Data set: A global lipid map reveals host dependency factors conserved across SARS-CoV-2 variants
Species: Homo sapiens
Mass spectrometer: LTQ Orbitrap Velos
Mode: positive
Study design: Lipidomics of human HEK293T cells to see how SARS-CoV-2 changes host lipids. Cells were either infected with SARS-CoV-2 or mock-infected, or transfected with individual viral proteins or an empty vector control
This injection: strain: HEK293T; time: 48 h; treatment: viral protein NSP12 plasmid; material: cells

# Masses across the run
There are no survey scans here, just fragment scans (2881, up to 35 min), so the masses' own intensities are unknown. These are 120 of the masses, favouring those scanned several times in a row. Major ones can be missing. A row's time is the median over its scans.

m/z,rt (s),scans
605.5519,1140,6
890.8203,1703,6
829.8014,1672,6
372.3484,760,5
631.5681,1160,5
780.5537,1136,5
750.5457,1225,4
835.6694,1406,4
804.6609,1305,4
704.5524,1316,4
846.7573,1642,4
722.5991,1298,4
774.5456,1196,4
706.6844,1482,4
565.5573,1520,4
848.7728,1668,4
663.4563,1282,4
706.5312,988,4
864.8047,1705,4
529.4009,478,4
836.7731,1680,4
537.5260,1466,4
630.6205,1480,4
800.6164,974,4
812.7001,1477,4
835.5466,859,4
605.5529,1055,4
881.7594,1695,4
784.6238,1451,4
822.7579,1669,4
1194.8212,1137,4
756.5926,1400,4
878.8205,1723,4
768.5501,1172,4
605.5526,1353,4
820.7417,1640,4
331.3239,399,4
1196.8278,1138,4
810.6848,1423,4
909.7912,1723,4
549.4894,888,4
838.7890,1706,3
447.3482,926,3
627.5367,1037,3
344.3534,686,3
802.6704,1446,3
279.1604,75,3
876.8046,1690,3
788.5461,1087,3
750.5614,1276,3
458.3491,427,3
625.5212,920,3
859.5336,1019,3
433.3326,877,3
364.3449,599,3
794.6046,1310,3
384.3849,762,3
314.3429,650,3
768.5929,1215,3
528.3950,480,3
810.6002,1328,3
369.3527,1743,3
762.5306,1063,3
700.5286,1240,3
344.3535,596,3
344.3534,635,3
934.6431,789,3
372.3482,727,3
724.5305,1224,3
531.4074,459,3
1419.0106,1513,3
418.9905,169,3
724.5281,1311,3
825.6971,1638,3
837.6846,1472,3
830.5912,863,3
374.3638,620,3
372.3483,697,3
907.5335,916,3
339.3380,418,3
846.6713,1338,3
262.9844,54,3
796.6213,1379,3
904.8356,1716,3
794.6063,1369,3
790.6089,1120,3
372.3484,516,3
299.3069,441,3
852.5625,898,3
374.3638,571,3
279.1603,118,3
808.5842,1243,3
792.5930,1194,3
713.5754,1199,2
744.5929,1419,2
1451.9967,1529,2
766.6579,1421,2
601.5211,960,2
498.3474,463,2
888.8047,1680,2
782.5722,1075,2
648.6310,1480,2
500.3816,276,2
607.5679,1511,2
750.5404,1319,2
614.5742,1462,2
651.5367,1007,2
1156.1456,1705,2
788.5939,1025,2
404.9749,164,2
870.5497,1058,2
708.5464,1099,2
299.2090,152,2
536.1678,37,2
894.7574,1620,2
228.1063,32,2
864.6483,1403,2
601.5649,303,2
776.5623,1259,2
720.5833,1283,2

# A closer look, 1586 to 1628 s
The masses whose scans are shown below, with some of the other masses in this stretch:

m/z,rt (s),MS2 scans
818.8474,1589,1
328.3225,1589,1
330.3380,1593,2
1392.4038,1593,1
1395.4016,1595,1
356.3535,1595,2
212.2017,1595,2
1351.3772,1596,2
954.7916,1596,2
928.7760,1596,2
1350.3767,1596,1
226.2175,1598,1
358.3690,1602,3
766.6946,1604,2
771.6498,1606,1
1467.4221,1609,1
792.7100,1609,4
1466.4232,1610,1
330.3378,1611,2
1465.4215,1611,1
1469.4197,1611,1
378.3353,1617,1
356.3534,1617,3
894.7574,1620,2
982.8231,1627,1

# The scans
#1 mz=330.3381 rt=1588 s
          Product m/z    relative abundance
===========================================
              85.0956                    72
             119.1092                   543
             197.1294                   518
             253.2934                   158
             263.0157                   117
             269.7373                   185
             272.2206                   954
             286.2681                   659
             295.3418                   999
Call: Tentative composition C20H44NO2+. Some main peaks are unassigned, so the spectrum may be mixed.

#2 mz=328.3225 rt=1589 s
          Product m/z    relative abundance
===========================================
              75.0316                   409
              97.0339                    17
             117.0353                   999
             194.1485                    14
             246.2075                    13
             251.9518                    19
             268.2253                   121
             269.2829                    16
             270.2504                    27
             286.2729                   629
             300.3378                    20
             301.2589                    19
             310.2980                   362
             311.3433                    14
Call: Tentative composition C20H42NO2+. Some main peaks are unassigned, so the spectrum may be mixed.

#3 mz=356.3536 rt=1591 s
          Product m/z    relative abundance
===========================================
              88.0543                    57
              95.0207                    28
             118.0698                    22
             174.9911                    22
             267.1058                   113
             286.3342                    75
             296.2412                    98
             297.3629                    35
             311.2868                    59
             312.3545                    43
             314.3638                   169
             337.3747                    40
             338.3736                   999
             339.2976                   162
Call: Tentative composition C22H46NO2+. Some main peaks are unassigned, so the spectrum may be mixed.

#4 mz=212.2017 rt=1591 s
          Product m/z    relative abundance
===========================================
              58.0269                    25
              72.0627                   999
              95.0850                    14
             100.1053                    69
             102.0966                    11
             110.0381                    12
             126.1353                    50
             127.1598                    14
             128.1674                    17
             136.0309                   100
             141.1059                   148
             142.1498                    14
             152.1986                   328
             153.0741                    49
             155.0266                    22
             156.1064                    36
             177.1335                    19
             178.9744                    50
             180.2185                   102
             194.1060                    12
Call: Tentative composition C13H26NO+. A better scan would help confirm this. Some main peaks are unassigned, so the spectrum may be mixed.

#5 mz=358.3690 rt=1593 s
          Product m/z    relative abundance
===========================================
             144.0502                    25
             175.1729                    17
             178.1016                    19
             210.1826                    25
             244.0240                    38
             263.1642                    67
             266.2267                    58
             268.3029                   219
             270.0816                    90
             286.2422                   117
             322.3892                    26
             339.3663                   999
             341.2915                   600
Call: Tentative composition C22H48NO2+. Some main peaks are unassigned, so the spectrum may be mixed.

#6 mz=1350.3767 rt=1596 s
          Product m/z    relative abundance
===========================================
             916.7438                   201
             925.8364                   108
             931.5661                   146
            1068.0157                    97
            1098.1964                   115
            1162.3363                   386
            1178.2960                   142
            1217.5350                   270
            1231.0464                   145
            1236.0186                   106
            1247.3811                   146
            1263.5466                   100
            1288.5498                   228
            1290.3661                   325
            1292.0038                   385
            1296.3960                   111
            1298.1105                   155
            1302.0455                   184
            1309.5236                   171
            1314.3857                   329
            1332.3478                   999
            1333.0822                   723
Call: Reads as siloxane background ion. A better scan would help confirm this. Estimated probability 0.93.

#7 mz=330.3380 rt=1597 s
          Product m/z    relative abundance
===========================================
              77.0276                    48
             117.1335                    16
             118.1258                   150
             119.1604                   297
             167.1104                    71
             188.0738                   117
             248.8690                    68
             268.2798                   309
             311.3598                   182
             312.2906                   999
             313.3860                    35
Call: Tentative composition C20H44NO2+. Some main peaks are unassigned, so the spectrum may be mixed.

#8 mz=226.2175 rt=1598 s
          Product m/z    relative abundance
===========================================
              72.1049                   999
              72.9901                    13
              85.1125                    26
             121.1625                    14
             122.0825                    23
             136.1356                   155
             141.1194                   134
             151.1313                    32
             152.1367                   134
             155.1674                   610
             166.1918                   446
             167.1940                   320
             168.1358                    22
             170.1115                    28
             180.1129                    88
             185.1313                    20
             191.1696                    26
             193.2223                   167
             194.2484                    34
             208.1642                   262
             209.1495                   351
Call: Tentative composition C14H28NO+. A better scan would help confirm this. Some main peaks are unassigned, so the spectrum may be mixed.

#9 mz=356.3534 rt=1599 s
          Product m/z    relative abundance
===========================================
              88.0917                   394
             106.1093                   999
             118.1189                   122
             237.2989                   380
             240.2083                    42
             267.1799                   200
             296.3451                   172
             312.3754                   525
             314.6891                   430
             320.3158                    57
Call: The ion is C22H46NO2+.

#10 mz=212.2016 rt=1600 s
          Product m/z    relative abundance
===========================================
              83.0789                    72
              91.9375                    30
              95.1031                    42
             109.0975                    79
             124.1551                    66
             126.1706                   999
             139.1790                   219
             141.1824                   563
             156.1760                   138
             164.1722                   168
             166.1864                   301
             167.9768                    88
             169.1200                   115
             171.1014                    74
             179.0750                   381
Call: Likely formula C13H25NO ([M+H]+, ion C13H26NO+). Some main peaks are unassigned, so the spectrum may be mixed.

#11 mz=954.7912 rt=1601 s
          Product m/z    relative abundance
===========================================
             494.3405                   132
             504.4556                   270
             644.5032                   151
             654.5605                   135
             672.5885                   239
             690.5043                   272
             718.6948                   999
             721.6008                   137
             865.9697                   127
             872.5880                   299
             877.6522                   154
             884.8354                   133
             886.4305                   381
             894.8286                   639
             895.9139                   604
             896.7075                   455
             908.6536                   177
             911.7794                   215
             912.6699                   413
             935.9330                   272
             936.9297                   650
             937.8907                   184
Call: Tentative composition C56H109NO8P+. This ion alone may not settle the call.

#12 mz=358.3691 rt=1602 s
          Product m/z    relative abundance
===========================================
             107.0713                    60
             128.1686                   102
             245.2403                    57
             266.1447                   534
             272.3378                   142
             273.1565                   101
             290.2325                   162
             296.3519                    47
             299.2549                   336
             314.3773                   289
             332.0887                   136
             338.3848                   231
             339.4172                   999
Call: Tentative composition C22H48NO2+.

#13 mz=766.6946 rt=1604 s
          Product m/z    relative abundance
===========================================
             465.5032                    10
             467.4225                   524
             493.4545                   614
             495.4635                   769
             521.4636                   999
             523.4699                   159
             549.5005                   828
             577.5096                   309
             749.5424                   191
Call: Tentative composition C47H92NO6+.

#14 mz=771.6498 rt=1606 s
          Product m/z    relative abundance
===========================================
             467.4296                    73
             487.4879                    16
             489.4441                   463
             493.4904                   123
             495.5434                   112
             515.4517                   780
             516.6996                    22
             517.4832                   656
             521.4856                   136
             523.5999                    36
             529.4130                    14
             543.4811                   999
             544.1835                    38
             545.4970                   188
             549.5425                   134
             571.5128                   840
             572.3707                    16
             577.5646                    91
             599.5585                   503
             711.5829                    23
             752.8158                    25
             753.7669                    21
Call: Tentative composition C47H88NaO6+. This ion alone may not settle the call.

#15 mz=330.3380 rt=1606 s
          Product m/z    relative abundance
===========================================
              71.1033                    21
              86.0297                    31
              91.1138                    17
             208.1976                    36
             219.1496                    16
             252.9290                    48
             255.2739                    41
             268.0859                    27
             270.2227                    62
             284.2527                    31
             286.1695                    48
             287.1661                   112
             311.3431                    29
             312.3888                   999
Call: Tentative composition C20H44NO2+. Some main peaks are unassigned, so the spectrum may be mixed.

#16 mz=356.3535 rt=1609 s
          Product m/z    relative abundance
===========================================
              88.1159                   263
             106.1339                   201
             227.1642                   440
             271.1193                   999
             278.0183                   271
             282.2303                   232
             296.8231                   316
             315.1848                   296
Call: The ion is C22H46NO2+. Some main peaks are unassigned, so the spectrum may be mixed.

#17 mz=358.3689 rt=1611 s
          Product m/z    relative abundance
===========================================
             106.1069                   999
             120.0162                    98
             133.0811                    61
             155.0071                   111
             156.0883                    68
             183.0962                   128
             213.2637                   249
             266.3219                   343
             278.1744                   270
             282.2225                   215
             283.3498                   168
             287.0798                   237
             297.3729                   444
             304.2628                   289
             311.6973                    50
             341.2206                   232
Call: Tentative composition C22H48NO2+.

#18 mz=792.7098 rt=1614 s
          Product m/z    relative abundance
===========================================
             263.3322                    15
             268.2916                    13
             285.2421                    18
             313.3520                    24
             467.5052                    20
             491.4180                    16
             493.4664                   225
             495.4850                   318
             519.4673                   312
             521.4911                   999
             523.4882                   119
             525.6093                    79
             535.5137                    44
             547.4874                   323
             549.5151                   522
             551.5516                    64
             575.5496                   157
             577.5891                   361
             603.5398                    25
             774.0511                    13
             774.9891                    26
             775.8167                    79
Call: Tentative composition C49H94NO6+.

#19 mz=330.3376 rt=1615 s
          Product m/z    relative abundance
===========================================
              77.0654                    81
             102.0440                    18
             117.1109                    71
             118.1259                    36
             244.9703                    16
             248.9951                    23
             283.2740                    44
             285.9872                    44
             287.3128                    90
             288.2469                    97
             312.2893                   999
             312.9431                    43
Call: Tentative composition C20H44NO2+. Some main peaks are unassigned, so the spectrum may be mixed.

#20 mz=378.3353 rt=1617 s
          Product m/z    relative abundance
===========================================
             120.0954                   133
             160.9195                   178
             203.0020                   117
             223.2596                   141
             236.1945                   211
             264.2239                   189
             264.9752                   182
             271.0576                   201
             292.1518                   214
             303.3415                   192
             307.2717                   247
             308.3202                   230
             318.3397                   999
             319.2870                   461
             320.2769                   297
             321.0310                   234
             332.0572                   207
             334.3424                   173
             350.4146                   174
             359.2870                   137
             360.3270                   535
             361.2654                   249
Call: The ion is C22H45NNaO2+. This ion alone may not settle the call.

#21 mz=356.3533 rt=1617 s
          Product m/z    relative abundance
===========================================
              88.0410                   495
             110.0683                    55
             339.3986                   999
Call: The ion is C22H46NO2+. Some main peaks are unassigned, so the spectrum may be mixed.

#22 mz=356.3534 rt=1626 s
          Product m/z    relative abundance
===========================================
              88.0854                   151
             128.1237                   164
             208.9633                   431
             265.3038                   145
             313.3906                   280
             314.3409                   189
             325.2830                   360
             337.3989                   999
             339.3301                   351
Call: Tentative composition C22H46NO2+.

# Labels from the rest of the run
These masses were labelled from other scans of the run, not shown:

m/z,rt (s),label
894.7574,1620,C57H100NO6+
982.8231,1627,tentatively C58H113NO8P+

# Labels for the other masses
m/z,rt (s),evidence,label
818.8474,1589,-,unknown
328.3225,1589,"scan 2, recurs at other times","tentatively C20H42NO2+ (the spectrum may be mixed) (perhaps background, or a peak's tail)"
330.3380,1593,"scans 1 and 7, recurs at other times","tentatively C20H44NO2+ (the spectrum may be mixed) (perhaps background, or a peak's tail)"
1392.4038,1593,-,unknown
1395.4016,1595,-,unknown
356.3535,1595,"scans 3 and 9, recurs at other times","tentatively C22H46NO2+ (the spectrum may be mixed) (perhaps background, or a peak's tail)"
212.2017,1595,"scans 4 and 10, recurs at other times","probably C13H25NO [M+H]+ (the spectrum may be mixed) (perhaps background, or a peak's tail)"
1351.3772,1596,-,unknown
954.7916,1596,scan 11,tentatively C56H109NO8P+
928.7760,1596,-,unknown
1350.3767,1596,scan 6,probably a siloxane background ion
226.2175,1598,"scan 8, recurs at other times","tentatively C14H28NO+ (the spectrum may be mixed) (perhaps background, or a peak's tail)"
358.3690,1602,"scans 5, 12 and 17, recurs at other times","tentatively C22H48NO2+ (the spectrum may be mixed) (perhaps background, or a peak's tail)"
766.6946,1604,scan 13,tentatively C47H92NO6+
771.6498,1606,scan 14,tentatively C47H88NaO6+
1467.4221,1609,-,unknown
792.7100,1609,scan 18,tentatively C49H94NO6+
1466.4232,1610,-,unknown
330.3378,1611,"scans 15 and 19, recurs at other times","tentatively C20H44NO2+ (the spectrum may be mixed) (perhaps background, or a peak's tail)"
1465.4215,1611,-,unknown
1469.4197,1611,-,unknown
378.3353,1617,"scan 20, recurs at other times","probably C22H45NNaO2+ (perhaps background, or a peak's tail)"
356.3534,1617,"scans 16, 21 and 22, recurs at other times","probably C22H46NO2+ (the spectrum may be mixed) (perhaps background, or a peak's tail)"